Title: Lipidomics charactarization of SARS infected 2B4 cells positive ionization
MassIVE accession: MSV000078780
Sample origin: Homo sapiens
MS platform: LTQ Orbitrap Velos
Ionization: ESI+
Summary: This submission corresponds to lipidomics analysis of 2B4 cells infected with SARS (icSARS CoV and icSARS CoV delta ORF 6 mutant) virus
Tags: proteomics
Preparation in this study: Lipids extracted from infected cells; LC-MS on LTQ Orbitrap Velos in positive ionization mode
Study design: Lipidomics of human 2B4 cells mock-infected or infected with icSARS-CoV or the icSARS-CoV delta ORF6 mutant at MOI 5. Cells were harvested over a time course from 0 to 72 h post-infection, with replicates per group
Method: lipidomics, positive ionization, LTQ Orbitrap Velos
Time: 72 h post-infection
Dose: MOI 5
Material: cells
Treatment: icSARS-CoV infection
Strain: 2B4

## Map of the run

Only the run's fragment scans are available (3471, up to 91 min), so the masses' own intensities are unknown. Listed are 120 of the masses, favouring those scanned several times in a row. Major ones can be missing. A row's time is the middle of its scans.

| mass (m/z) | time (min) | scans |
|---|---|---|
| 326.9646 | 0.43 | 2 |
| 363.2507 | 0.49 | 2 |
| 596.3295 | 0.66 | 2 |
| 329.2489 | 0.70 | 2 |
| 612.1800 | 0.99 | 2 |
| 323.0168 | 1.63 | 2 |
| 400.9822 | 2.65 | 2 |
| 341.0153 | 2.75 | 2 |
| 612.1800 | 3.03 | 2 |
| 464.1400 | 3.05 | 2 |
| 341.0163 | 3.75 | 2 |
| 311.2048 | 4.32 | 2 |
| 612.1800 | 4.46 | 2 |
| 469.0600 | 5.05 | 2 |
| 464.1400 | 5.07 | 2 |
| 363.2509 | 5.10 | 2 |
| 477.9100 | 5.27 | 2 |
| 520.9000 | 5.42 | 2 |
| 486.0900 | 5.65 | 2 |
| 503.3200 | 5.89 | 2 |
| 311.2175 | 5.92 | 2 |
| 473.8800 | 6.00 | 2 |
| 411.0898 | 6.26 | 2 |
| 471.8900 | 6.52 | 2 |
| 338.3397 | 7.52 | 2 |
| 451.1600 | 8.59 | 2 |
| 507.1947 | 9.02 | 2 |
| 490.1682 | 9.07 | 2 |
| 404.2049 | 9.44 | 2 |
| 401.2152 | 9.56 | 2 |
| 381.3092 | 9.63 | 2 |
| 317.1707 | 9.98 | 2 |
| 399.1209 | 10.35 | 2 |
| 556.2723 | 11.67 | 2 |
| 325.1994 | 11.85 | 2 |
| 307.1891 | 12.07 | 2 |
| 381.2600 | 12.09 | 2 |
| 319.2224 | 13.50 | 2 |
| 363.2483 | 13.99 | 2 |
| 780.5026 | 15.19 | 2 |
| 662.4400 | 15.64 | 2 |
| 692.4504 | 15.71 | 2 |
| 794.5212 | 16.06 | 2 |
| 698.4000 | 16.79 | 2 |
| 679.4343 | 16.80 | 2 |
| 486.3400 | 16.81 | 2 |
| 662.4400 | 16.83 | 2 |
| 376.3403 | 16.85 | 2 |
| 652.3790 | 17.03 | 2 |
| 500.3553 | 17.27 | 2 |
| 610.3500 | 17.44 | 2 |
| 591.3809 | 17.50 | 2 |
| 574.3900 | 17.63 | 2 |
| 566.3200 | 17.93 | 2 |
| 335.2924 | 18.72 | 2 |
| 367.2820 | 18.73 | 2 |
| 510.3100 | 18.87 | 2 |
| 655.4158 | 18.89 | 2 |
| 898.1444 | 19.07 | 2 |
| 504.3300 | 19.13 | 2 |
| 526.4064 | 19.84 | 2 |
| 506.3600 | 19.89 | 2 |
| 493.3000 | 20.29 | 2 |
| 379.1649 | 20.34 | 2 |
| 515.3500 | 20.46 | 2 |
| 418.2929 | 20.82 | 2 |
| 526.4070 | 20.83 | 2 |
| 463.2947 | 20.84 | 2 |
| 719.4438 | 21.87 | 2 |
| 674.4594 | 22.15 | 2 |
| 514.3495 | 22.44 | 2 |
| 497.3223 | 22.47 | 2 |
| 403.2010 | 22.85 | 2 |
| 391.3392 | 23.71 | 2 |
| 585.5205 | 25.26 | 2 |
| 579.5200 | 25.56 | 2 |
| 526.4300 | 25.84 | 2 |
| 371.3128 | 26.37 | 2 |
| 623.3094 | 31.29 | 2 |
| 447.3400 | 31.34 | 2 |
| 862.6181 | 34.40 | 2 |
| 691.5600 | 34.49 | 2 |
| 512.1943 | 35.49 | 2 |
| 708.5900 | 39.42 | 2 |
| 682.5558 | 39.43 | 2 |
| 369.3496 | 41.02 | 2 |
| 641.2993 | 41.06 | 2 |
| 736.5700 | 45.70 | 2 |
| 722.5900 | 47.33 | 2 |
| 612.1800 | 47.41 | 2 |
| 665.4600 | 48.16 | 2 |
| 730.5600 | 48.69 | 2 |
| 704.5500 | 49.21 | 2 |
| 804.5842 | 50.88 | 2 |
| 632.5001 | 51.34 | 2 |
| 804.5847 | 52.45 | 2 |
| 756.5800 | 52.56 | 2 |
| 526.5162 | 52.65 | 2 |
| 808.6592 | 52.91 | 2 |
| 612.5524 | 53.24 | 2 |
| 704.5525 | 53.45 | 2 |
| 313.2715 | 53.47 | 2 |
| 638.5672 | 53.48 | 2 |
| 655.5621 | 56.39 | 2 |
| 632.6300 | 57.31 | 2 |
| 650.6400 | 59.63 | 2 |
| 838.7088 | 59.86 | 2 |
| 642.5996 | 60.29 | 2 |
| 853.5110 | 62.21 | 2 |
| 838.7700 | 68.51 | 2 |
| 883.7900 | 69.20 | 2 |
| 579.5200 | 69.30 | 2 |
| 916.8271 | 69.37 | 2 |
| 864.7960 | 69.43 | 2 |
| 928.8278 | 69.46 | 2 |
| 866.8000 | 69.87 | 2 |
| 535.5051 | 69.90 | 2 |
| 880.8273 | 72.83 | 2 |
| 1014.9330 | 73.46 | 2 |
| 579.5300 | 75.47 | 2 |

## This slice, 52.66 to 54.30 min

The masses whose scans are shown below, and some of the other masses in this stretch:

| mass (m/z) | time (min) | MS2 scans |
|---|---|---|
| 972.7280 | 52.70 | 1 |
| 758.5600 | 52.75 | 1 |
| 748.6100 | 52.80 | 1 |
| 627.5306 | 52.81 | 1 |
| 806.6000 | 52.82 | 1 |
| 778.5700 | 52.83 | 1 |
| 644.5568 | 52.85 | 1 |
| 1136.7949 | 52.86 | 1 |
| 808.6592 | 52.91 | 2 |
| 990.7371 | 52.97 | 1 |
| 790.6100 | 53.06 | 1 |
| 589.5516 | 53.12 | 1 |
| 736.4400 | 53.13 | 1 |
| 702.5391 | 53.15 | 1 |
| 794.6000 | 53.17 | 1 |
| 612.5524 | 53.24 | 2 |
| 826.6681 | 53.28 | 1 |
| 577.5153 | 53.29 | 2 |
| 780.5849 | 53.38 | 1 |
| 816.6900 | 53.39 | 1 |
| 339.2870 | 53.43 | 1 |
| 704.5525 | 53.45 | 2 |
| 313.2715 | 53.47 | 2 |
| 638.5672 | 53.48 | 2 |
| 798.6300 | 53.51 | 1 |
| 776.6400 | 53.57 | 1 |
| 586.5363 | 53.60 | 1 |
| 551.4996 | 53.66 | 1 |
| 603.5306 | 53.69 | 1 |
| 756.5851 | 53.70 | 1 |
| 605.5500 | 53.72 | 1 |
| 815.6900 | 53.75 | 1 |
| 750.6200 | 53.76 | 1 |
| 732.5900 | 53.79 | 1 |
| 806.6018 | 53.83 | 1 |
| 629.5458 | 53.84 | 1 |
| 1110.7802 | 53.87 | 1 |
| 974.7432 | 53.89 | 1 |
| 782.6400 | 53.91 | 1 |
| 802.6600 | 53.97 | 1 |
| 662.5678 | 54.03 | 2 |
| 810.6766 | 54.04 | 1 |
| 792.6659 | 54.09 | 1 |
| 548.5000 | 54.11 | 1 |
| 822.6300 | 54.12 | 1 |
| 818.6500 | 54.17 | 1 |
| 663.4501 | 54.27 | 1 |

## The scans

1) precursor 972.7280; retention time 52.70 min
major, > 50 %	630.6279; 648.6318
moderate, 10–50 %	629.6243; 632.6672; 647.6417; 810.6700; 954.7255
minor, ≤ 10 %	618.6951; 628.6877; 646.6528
Likely the lipid Hex2Cer 42:2;O2 (C54H101NO13, [M+H]+).

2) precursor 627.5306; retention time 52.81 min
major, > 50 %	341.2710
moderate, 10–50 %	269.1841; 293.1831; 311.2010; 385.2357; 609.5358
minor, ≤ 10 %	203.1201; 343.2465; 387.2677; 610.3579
Best ion formula, uncertain: C41H71O4+. This scan alone may not settle the call.

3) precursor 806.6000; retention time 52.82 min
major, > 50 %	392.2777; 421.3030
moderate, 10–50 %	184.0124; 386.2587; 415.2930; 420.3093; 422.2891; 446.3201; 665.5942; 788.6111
A weak lead: PE 42:4, C47H86NO8P, [M+H-H2O]+.
Peak formulas, by exact mass:
392.2777 = C23H38NO4+
420.3093 = C25H42NO4+
665.5942 = C42H82O3P+

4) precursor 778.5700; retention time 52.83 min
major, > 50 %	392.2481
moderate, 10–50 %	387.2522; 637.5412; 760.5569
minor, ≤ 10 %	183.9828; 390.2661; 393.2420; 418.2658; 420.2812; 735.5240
Best ion formula, uncertain: C45H81NO7P+. Class: Glycerophospholipids. This scan alone may not settle the call.
Peak formulas, by exact mass:
387.2522 = C24H35O4+
393.2420 = C26H33O3+
760.5569 = C45H79NO6P+ (loss of H2O)

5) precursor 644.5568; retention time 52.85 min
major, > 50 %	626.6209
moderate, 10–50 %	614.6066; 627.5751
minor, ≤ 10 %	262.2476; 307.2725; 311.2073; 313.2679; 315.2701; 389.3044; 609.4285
Reads as inorganic or metal-containing ion.

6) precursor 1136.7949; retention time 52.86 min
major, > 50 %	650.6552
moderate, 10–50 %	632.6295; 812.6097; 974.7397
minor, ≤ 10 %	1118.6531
Best ion formula, uncertain: C60H114NO18+.
Ranked candidates for C60H113NO18 [M+H]+:
CCCCCCCCCCCCCC=CC(O)C(COC1OC(CO)C(OC2OC(CO)C(OC3OC(CO)C(O)C(O)C3O)C(O)C2O)C(O)C1O)NC(=O)CCCCCCCCCCCCCCCCCCCCCCC, p=0.27
CCCCCCCCCCCCCC=CC(O)C(COC1OC(CO)C(O)C(OC2OC(CO)C(O)C(O)C2O)C1OC1OC(CO)C(O)C(O)C1O)NC(=O)CCCCCCCCCCCCCCCCCCCCCCC, p=0.04
something else, p=0.69
Peak formulas, by exact mass:
632.6295 = C42H82NO2+
650.6552 = C46H84N+
974.7397 = C58H102O11+•

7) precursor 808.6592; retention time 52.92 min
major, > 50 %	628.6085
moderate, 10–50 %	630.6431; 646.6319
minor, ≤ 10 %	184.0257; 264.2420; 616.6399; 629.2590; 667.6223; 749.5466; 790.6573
Ion formula C48H90NO8+; adduct and structure open. This scan alone may not settle the call.

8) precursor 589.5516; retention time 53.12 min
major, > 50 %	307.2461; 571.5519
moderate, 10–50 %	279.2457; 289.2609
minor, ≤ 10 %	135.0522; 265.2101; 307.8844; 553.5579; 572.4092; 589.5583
Ion formula C39H73O3+; adduct and structure open. This scan alone may not settle the call. Much of the strong signal is not assigned to this ion.

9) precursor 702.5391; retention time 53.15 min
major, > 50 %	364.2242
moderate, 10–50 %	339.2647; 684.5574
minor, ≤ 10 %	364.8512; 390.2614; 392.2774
Ion formula C39H77NO7P+; adduct and structure open. This scan alone may not settle the call.

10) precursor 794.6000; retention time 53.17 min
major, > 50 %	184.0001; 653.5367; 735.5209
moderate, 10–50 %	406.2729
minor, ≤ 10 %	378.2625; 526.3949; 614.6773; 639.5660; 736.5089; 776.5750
C46H85NO7P+; most likely C46H84NO7P as [M+H]+. No structure assigned. Class: Glycerophospholipids. This scan alone may not settle the call.
Peak formulas, by exact mass:
184.0001 = C3H7NO6P+
378.2625 = C22H36NO4+
406.2729 = C27H36NO2+
639.5660 = C43H75O3+

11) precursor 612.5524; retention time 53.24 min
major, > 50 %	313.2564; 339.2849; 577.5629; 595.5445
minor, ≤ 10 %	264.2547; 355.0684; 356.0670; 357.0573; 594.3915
Ion formula C37H74NO5+; adduct and structure open. Much of the strong signal is not assigned to this ion.

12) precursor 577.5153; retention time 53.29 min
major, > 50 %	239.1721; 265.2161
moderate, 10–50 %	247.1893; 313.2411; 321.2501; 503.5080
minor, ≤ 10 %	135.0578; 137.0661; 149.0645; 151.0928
Best ion formula, uncertain: C37H69O4+. This scan alone may not settle the call.

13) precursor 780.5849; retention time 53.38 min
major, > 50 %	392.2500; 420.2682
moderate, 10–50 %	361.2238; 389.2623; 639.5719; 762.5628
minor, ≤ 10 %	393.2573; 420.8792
Best ion formula, uncertain: C45H83NO7P+.

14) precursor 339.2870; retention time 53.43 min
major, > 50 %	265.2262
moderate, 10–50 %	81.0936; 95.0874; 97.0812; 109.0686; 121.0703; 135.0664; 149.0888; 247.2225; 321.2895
Ion formula C21H39O3+; adduct and structure open. This scan alone may not settle the call. Much of the strong signal is not assigned to this ion.

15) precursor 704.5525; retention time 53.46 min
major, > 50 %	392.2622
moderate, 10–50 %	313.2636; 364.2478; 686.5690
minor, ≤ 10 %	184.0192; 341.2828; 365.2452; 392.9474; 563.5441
Ion formula C39H79NO7P+; adduct and structure open. This scan alone may not settle the call.

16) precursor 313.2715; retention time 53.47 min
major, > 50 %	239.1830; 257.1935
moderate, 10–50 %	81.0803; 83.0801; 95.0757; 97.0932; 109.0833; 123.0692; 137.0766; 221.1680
Ion formula C19H37O3+; adduct and structure open. This scan alone may not settle the call. Much of the strong signal is not assigned to this ion.

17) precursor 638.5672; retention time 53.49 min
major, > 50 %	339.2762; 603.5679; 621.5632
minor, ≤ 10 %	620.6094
Best ion formula, uncertain: C39H76NO5+. Class: Glycerolipids. This scan alone may not settle the call.

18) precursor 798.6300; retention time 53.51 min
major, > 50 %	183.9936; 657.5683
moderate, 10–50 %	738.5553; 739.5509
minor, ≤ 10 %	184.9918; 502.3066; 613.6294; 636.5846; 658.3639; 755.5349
Best ion formula, uncertain: C46H89NO7P+. This scan alone may not settle the call.
Peak formulas, by exact mass:
738.5553 = C43H79O7P+•

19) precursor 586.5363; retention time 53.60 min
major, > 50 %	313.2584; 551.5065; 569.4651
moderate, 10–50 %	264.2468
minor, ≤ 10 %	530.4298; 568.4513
Best ion formula, uncertain: C35H72NO5+. This scan alone may not settle the call.

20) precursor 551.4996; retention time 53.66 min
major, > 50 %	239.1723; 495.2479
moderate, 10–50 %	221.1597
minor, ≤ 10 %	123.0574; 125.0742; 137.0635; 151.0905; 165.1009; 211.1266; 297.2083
Ion formula C35H67O4+; adduct and structure open. This scan alone may not settle the call.

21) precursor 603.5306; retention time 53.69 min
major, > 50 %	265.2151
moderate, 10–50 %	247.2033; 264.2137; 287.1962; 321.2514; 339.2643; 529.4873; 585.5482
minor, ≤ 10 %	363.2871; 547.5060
Best ion formula, uncertain: C39H71O4+. This scan alone may not settle the call.

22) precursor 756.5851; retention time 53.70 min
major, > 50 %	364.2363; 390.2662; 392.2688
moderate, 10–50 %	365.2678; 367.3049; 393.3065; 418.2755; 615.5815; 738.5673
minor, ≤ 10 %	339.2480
Best ion formula, uncertain: C43H83NO7P+. This scan alone may not settle the call.
Peak formulas, by exact mass:
365.2678 = C22H37O4+
615.5815 = C38H80O3P+

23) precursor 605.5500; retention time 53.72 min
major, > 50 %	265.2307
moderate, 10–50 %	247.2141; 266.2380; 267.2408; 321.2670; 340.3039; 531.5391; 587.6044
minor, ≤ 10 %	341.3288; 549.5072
Best ion formula, uncertain: C39H73O4+. This scan alone may not settle the call.

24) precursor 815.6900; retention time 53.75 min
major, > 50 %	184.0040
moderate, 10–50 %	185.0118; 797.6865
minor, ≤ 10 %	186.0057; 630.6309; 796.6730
Best ion formula, uncertain: C51H92NO6+. What was isolated is the M+1 isotope of that ion.

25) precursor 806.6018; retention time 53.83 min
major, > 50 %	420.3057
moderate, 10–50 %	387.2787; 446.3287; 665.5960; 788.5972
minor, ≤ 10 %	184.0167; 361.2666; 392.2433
Ion formula C47H85NO7P+; adduct and structure open. This scan alone may not settle the call.

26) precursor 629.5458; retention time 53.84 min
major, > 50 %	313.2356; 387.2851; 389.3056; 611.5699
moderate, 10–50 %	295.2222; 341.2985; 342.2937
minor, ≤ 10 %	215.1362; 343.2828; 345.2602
Best ion formula, uncertain: C41H73O4+. This scan alone may not settle the call. Much of the strong signal is not assigned to this ion.

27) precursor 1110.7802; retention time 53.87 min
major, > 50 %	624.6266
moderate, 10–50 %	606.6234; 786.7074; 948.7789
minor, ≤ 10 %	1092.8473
Tentatively CCCCCCCCCCCCCCCCCCCCCC(=O)NC(COC1OC(COC2OC(CO)C(OC3OC(CO)C(O)C(O)C3O)C(O)C2O)C(O)C(O)C1O)C(O)CCCCCCCCCCCCCCC or a related isomer (C58H111NO18, [M+H]+). Class: Sphingolipids.
Ranked candidates for C58H111NO18 [M+H]+:
CCCCCCCCCCCCCCCCCCCCCC(=O)NC(COC1OC(COC2OC(CO)C(OC3OC(CO)C(O)C(O)C3O)C(O)C2O)C(O)C(O)C1O)C(O)CCCCCCCCCCCCCCC, p=0.29
Gb3Cer d18:0/22:0, CCCCCCCCCCCCCCCCCCCCCC(=O)NC(COC1OC(CO)C(OC2OC(CO)C(OC3OC(CO)C(O)C(O)C3O)C(O)C2O)C(O)C1O)C(O)CCCCCCCCCCCCCCC, p=0.15
iGb3Cer d18:0/22:0, CCCCCCCCCCCCCCCCCCCCCC(=O)NC(COC1OC(CO)C(OC2OC(CO)C(O)C(OC3OC(CO)C(O)C(O)C3O)C2O)C(O)C1O)C(O)CCCCCCCCCCCCCCC, p=0.05
CCCCCCCCCCCCCCCCCCCCCCCCCCCCCCCCCCCC(O)C(COC1OC(CO)C(OC2OC(CO)C(OC3OC(CO)C(O)C(O)C3O)C(O)C2O)C(O)C1O)NC(C)=O, p=0.03
something else, p=0.48
Peak formulas, by exact mass:
624.6266 = C40H82NO3+
786.7074 = C51H94O5+•

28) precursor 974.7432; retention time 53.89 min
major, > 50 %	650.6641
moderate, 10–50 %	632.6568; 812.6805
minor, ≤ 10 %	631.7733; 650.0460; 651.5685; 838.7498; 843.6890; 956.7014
Best ion formula, uncertain: C54H104NO13+. This scan alone may not settle the call.

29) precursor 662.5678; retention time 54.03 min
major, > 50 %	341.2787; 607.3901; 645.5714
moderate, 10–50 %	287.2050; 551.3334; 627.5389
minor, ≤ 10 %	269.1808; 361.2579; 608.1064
Ion formula C41H76NO5+; adduct and structure open. This scan alone may not settle the call. Much of the strong signal is not assigned to this ion.

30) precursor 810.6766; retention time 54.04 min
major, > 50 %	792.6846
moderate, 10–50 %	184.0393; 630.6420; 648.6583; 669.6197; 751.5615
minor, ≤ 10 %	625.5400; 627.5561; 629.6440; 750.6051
Best ion formula, uncertain: C48H92NO8+. Much of the strong signal is not assigned to this ion.

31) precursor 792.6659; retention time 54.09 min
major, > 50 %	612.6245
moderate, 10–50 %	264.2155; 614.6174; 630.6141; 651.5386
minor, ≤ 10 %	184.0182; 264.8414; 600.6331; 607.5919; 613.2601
A weak lead: HexCer 42:2;O2, C48H91NO8, [M+H-H2O]+. This scan alone may not settle the call.
Peak formulas, by exact mass:
264.2155 = C13H30NO4+
612.6245 = C39H82NO3+
630.6141 = C42H80NO2+
651.5386 = C39H73NO6+•

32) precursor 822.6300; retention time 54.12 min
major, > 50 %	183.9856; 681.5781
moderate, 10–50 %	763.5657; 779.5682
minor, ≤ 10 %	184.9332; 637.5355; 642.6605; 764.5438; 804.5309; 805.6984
Best ion formula, uncertain: C48H89NO7P+. This scan alone may not settle the call.

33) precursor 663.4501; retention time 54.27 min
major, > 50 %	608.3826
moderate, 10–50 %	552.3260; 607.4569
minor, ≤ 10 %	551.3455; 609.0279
Ion formula C42H64O4P+; adduct and structure open. This scan alone may not settle the call. Much of the strong signal is not assigned to this ion.

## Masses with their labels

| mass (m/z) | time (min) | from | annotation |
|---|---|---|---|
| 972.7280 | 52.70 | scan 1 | likely Hex2Cer 42:2;O2, C54H101NO13 [M+H]+ |
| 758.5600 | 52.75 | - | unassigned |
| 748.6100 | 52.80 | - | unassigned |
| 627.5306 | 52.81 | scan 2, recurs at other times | tentatively C41H71O4+ (perhaps background, or a peak's tail) |
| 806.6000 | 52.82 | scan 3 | tentatively PE 42:4, C47H86NO8P [M+H-H2O]+ |
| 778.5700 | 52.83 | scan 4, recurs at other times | tentatively C45H81NO7P+ (perhaps background, or a peak's tail) |
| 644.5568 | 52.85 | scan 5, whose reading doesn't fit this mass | unassigned |
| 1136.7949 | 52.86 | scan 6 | tentatively C60H114NO18+ |
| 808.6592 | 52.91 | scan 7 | probably C48H90NO8+ |
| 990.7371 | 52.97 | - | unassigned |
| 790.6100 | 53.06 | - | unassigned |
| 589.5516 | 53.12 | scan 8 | probably C39H73O3+ (the spectrum may be mixed) |
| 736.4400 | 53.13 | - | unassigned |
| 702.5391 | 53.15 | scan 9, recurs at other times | probably C39H77NO7P+ (perhaps background, or a peak's tail) |
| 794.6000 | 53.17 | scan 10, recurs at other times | probably C46H84NO7P [M+H]+ (perhaps background, or a peak's tail) |
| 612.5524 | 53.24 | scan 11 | probably C37H74NO5+ (the spectrum may be mixed) |
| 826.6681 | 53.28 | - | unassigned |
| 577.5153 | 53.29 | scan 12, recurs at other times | tentatively C37H69O4+ (perhaps background, or a peak's tail) |
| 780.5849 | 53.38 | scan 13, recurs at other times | tentatively C45H83NO7P+ (perhaps background, or a peak's tail) |
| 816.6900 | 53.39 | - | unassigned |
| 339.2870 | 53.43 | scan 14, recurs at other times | probably C21H39O3+ (the spectrum may be mixed) (perhaps background, or a peak's tail) |
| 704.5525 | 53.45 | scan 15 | probably C39H79NO7P+ |
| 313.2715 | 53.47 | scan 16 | probably C19H37O3+ (the spectrum may be mixed) |
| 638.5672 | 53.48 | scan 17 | tentatively C39H76NO5+ |
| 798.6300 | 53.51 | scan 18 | tentatively C46H89NO7P+ |
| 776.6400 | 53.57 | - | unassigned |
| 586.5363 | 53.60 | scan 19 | tentatively C35H72NO5+ |
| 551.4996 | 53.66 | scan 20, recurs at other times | probably C35H67O4+ (perhaps background, or a peak's tail) |
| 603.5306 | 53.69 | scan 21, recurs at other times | tentatively C39H71O4+ (perhaps background, or a peak's tail) |
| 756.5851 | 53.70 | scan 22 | tentatively C43H83NO7P+ |
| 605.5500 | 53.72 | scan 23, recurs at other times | tentatively C39H73O4+ (perhaps background, or a peak's tail) |
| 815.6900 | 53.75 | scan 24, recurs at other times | perhaps an isotope peak of C51H92NO6+ (perhaps background, or a peak's tail) |
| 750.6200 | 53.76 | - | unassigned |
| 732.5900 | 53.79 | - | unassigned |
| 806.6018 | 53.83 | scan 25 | probably C47H85NO7P+ |
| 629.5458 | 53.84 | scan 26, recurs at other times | tentatively C41H73O4+ (the spectrum may be mixed) (perhaps background, or a peak's tail) |
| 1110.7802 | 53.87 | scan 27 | tentatively CCCCCCCCCCCCCCCCCCCCCC(=O)NC(COC1OC(COC2OC(CO)C(OC3OC(CO)C(O)C(O)C3O)C(O)C2O)C(O)C(O)C1O)C(O)CCCCCCCCCCCCCCC or an isomer, C58H111NO18 [M+H]+ |
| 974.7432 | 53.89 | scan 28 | tentatively C54H104NO13+ |
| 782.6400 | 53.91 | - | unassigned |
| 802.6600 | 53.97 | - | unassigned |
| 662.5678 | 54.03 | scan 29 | probably C41H76NO5+ (the spectrum may be mixed) |
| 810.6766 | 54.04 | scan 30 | tentatively C48H92NO8+ (the spectrum may be mixed) |
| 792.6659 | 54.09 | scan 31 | tentatively HexCer 42:2;O2, C48H91NO8 [M+H-H2O]+ |
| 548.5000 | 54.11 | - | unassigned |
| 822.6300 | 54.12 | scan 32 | tentatively C48H89NO7P+ |
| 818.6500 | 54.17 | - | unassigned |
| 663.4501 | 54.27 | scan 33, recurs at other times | probably C42H64O4P+ (the spectrum may be mixed) (perhaps background, or a peak's tail) |